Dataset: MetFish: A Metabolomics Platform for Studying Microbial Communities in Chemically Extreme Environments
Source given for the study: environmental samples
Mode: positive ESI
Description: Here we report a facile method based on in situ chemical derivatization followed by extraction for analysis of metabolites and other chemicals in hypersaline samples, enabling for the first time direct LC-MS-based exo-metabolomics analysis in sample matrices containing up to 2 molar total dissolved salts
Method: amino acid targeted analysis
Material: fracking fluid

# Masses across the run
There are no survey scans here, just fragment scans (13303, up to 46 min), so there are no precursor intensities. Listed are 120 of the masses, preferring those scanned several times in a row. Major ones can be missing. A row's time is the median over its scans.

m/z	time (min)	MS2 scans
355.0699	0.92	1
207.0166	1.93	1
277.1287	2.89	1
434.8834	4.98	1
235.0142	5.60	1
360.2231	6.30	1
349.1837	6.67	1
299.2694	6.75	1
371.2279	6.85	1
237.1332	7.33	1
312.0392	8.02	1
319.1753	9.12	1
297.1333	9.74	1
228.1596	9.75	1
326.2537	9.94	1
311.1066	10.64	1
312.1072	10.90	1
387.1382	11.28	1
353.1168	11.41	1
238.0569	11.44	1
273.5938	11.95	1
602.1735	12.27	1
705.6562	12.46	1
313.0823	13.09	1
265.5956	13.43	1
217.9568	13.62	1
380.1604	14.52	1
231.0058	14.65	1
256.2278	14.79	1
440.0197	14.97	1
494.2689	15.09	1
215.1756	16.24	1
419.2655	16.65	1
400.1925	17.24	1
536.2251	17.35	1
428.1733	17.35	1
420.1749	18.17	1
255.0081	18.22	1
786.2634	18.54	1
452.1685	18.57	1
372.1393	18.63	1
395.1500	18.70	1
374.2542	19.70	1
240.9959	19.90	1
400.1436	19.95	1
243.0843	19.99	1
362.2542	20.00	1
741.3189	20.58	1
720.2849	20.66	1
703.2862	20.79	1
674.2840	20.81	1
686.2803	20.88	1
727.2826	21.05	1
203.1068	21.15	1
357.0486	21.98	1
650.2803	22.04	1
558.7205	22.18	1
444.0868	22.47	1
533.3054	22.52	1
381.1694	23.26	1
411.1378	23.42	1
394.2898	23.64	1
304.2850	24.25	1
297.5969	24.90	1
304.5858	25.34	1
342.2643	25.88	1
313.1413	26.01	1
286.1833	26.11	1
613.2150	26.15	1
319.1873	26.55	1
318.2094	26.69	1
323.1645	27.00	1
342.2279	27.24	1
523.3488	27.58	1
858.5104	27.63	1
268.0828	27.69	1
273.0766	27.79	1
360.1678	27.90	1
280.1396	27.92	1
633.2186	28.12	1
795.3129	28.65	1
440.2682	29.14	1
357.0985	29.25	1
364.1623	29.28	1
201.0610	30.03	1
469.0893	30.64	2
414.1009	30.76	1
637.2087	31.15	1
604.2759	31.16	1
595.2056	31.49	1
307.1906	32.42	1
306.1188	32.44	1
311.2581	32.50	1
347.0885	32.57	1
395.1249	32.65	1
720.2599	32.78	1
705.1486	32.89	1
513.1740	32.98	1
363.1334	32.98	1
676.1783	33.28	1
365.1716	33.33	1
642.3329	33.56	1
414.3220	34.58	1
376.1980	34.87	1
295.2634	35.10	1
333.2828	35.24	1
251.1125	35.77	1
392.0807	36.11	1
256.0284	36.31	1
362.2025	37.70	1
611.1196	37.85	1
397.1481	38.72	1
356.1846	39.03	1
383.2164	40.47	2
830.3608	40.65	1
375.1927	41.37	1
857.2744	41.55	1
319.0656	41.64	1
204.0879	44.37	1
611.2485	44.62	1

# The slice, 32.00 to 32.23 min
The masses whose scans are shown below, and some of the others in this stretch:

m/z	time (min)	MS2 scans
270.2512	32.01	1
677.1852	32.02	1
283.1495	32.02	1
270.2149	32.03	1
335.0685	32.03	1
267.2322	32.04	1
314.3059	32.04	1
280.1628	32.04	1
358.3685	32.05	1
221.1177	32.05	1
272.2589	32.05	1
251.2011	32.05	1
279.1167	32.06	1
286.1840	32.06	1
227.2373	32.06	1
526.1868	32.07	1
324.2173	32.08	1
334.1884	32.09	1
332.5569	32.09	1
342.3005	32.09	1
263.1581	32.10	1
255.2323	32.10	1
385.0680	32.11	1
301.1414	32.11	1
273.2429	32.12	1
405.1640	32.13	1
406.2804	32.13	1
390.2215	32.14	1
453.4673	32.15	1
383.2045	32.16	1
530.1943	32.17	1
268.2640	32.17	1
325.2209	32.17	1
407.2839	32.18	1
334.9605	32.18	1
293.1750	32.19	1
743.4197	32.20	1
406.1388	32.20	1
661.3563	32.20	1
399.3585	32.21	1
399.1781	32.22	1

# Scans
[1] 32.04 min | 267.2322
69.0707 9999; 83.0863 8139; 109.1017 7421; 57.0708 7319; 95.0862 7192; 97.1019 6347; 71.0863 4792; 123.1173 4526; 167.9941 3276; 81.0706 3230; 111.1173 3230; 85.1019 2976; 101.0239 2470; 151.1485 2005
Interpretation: Fragment formulas: 109.1017 C8H13+, 83.0863 C6H11+, 69.0707 C5H9+. The ion is C17H31O2+. Confidence 0.97.

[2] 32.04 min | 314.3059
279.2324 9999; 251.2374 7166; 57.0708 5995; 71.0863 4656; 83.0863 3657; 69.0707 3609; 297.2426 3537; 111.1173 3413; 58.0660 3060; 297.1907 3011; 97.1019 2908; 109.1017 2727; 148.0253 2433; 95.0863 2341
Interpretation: Fragments: 251.2374 C17H31O+, 83.0863 C6H11+, 71.0863 C5H11+, 57.0708 C4H9+. Ion formula probably C19H40NO2+. Confidence 0.61.

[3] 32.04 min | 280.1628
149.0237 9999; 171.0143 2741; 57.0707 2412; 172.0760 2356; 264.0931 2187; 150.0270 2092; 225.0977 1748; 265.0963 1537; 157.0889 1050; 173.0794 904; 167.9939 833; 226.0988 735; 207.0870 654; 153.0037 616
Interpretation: Ion formula probably C16H23O4+. What was isolated is the M+1 isotope of that ion.

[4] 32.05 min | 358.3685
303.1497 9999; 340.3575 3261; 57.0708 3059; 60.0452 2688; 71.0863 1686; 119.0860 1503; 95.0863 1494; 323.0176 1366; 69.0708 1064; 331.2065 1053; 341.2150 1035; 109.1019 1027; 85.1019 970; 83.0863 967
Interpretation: Peaks explained: 109.1019 C8H13+, 95.0863 C7H11+, 71.0863 C5H11+, 69.0708 C5H9+, 60.0452 C2H6NO+, 57.0708 C4H9+. Ion formula probably C22H48NO2+.

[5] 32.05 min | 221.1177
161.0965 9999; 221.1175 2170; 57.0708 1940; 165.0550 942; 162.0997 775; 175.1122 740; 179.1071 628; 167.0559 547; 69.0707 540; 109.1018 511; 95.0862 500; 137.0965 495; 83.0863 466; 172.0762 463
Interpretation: Assigned product ions: 179.1071 C11H15O2+, 175.1122 C12H15O+, 165.0550 C9H9O3+, 161.0965 C11H13O+, 69.0707 C5H9+, 57.0708 C4H9+. The ion is C13H17O3+. Confidence 0.99.

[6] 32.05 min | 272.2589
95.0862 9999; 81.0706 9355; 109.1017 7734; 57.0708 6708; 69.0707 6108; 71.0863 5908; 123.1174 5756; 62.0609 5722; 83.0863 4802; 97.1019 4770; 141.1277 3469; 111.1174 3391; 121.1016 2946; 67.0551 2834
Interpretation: Level 3: NAE 14:0 | C16H33NO2 | [M+H]+.

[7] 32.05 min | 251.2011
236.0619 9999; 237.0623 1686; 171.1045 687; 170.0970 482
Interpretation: Ion formula probably C16H27O2+. This ion alone may not settle the call.

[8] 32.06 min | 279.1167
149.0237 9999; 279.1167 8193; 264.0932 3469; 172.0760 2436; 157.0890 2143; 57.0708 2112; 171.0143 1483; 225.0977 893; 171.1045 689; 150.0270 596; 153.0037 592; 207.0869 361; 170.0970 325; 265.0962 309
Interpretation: Fragments: 172.0760 C11H10NO+, 57.0708 C4H9+. Likely formula C14H18N2O2S ([M+H]+, ion C14H19N2O2S+).

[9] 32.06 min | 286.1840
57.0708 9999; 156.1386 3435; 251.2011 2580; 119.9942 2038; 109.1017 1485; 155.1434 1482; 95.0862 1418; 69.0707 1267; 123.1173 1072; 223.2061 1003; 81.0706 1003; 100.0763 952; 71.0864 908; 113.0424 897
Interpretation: Assigned product ions: 156.1386 C9H18NO+, 155.1434 C10H19O+, 109.1017 C8H13+, 95.0862 C7H11+, 69.0707 C5H9+, 57.0708 C4H9+. The ion is C15H28NO2S+. Confidence 0.99.

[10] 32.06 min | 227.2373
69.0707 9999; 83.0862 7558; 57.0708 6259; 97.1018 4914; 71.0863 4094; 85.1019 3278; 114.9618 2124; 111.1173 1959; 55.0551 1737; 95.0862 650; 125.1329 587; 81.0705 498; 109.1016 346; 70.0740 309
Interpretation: Assigned ions: 83.0862 C6H11+, 69.0707 C5H9+, 57.0708 C4H9+. The ion is C15H31O+. Confidence 0.99.

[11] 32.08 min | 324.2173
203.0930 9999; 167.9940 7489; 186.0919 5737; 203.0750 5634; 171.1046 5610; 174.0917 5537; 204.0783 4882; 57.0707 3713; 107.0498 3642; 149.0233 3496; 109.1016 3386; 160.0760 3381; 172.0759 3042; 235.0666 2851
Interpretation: Peaks explained: 107.0498 C7H7O+, 57.0707 C4H9+. Ion formula probably C18H30NO4+. Confidence 0.79.

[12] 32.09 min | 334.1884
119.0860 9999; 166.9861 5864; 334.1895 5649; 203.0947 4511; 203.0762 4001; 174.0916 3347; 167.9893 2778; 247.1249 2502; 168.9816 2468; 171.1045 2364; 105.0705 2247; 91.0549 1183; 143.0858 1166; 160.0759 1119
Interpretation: Low-mass fragments fit 143.0858 C11H11+, 119.0860 C9H11+, 105.0705 C8H9+, 91.0549 C7H7+.

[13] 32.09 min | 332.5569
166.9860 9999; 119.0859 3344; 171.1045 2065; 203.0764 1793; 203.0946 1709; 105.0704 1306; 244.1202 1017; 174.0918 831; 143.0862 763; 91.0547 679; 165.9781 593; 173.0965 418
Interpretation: Low-mass fragments fit 119.0859 C9H11+, 105.0704 C8H9+, 91.0547 C7H7+.

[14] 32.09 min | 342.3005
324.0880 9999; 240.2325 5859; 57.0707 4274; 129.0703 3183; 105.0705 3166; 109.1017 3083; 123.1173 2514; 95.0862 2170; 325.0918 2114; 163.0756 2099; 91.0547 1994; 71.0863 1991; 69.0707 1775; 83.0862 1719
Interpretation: Assigned ions: 240.2325 C15H30NO+, 57.0707 C4H9+. Ion formula probably C20H40NO3+. Confidence 0.57.

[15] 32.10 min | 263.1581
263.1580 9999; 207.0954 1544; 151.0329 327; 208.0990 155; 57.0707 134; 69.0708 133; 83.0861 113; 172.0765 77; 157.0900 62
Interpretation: Likely formula C15H22N2S ([M+H]+, ion C15H23N2S+). Confidence 0.91.
Structure candidates for C15H22N2S [M+H]+, most likely first: 31% N,N-dibutyl-1,3-benzothiazol-2-amine, CCCCN(CCCC)c1nc2ccccc2s1 | 3% 1-butyl-2-butylsulfanylbenzimidazole, CCCCSc1nc2ccccc2n1CCCC | 66% not listed

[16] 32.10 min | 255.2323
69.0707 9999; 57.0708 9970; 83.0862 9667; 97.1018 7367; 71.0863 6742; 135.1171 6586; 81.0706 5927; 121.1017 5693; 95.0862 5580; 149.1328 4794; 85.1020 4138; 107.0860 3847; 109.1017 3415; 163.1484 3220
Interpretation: Assigned product ions: 135.1171 C10H15+, 97.1018 C7H13+, 83.0862 C6H11+, 71.0863 C5H11+, 69.0707 C5H9+, 57.0708 C4H9+. The ion is C16H31O2+. Confidence 1.00. Class: Fatty Acyls.

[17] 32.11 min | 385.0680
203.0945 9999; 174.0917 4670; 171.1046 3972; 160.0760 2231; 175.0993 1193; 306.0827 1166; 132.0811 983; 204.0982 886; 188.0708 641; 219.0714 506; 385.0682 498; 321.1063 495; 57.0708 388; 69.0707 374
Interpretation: Candidate ion formulas, none certain: C19H17N2O3S2+ 0.55. The first would be C19H16N2O3S2 as [M+H]+. Under C19H17N2O3S2+: assigned product ions: 188.0708 C11H10NO2+, 160.0760 C10H10NO+, 132.0811 C9H10N+.

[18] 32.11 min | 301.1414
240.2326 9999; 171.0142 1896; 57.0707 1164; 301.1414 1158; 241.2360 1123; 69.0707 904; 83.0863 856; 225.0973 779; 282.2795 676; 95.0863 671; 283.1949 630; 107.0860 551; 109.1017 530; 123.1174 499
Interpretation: Fragment formulas: 95.0863 C7H11+, 83.0863 C6H11+, 69.0707 C5H9+, 57.0707 C4H9+. Ion formula probably C16H22NaO4+. Some main peaks are unassigned, so the spectrum may be mixed.

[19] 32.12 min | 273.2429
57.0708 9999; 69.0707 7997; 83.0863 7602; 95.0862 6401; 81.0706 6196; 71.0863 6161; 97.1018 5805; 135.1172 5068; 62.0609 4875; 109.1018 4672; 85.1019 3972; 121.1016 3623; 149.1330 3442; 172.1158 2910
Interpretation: Fragments: 69.0707 C5H9+, 57.0708 C4H9+. Likely formula C16H32O3 ([M+H]+, ion C16H33O3+). Confidence 0.96. Class: Fatty Acyls.

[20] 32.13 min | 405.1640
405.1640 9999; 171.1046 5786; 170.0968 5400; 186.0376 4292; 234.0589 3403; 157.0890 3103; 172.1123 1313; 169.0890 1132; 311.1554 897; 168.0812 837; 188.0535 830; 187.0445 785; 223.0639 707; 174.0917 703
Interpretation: Peaks explained: 311.1554 C22H19N2+, 234.0589 C12H12NO2S+, 188.0535 C11H10NS+, 186.0376 C11H8NS+, 172.1123 C12H14N+, 168.0812 C12H10N+. Likely formula C24H24N2O2S ([M+H]+, ion C24H25N2O2S+). Confidence 0.94.

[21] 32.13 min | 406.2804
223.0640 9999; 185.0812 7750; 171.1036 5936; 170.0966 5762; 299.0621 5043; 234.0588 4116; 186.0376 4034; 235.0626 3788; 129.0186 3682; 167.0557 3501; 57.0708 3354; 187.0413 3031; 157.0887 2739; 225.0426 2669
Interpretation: Low-mass fragments fit 57.0708 C4H9+.

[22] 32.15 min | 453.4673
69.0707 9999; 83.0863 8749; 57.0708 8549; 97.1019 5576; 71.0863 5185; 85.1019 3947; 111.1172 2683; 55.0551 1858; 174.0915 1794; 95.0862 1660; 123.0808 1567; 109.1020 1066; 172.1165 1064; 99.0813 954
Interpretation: Assigned product ions: 97.1019 C7H13+, 83.0863 C6H11+, 69.0707 C5H9+, 57.0708 C4H9+. Likely formula C30H60O2 ([M+H]+, ion C30H61O2+). Confidence 0.76.
Structure candidates for C30H60O2 [M+H]+, most likely first: 29% ethyl octacosanoate, CCCCCCCCCCCCCCCCCCCCCCCCCCCC(=O)OCC | 4% FA 30:0, CCCCCCCCCCCCCCCCCCCCCCCCCCCCCC(=O)O | 67% not listed

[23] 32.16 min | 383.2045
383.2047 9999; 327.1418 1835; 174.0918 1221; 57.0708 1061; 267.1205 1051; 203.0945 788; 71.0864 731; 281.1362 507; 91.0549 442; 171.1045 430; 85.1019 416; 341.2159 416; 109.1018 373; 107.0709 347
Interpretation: Fragments: 327.1418 C14H24NaO7+, 281.1362 C13H22NaO5+, 267.1205 C12H20NaO5+, 91.0549 C7H7+, 71.0864 C5H11+, 57.0708 C4H9+. Tentatively Tributyl citrate, CCCCOC(=O)CC(O)(CC(=O)OCCCC)C(=O)OCCCC (C18H32O7, [M+Na]+). Confidence 0.56.
Structure candidates for C18H32O7 [M+Na]+, most likely first: 56% Tributyl citrate, CCCCOC(=O)CC(O)(CC(=O)OCCCC)C(=O)OCCCC | 44% not listed

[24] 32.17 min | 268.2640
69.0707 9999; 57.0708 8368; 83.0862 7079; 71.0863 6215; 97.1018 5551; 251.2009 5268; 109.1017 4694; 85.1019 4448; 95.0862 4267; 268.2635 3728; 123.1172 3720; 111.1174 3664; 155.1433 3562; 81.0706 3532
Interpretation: Peaks explained: 69.0707 C5H9+, 57.0708 C4H9+. The ion is C17H34NO+. Confidence 1.00.

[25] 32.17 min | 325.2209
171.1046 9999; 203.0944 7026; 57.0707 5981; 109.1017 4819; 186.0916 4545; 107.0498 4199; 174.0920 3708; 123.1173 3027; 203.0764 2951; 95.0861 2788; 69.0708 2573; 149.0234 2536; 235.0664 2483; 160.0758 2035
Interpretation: Low-mass fragments fit 123.1173 C9H15+, 109.1017 C8H13+, 107.0498 C7H7O+, 95.0861 C7H11+, 57.0707 C4H9+.

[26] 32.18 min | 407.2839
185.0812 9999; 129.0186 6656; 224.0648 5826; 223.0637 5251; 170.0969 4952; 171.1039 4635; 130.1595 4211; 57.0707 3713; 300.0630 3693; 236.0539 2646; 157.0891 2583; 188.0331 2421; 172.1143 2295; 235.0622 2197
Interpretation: Low-mass fragments fit 130.1595 C8H20N+, 57.0707 C4H9+.

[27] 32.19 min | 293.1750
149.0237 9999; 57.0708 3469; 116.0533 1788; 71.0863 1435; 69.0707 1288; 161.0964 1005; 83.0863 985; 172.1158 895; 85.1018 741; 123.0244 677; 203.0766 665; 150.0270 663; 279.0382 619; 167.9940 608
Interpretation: Assigned ions: 149.0237 C8H5O3+, 71.0863 C5H11+, 57.0708 C4H9+. Likely formula C17H24O4 ([M+H]+, ion C17H25O4+). Confidence 0.80.

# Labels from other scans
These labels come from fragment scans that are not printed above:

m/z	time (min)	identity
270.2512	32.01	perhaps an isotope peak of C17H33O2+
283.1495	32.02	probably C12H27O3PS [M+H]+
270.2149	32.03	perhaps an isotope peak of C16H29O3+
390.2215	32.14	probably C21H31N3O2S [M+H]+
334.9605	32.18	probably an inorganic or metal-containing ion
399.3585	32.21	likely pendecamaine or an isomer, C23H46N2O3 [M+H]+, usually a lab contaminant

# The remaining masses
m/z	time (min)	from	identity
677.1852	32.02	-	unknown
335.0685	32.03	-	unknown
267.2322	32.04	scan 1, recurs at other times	C17H31O2+ (perhaps background, or a peak's tail)
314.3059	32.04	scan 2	tentatively C19H40NO2+
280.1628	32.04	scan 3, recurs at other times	perhaps an isotope peak of C16H23O4+ (perhaps background, or a peak's tail)
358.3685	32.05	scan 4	tentatively C22H48NO2+
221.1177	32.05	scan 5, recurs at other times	C13H17O3+ (perhaps background, or a peak's tail)
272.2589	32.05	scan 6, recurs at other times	NAE 14:0, C16H33NO2 [M+H]+ (perhaps background, or a peak's tail)
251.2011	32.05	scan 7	tentatively C16H27O2+
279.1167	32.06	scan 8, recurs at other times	probably C14H18N2O2S [M+H]+ (perhaps background, or a peak's tail)
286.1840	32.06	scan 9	C15H28NO2S+
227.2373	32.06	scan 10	C15H31O+
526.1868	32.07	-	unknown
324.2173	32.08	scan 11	tentatively C18H30NO4+
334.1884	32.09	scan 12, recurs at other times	unknown (perhaps background, or a peak's tail)
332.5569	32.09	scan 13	unknown
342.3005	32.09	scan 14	tentatively C20H40NO3+
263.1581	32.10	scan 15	probably C15H22N2S [M+H]+
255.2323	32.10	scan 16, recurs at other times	C16H31O2+ (perhaps background, or a peak's tail)
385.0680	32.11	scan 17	unknown
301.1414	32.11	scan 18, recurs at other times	tentatively C16H22NaO4+ (the spectrum may be mixed) (perhaps background, or a peak's tail)
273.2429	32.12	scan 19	probably C16H32O3 [M+H]+
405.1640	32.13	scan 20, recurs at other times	probably C24H24N2O2S [M+H]+ (perhaps background, or a peak's tail)
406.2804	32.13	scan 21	unknown
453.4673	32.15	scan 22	probably C30H60O2 [M+H]+
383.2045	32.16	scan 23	tentatively Tributyl citrate, C18H32O7 [M+Na]+, usually a lab contaminant
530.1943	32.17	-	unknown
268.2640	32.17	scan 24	C17H34NO+
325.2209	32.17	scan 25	unknown
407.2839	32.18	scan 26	unknown
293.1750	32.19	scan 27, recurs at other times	probably C17H24O4 [M+H]+ (perhaps background, or a peak's tail)
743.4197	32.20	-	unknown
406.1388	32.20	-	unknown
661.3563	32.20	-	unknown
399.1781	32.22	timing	probably [M+K]+ of the molecule that gives 383.2045 (tentatively Tributyl citrate), usually a lab contaminant

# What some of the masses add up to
- At 32.16 min, 2 masses probably come from one molecule, tentatively Tributyl citrate (C18H32O7), usually a lab contaminant: 383.2045 [M+Na]+ and 399.1781 [M+K]+.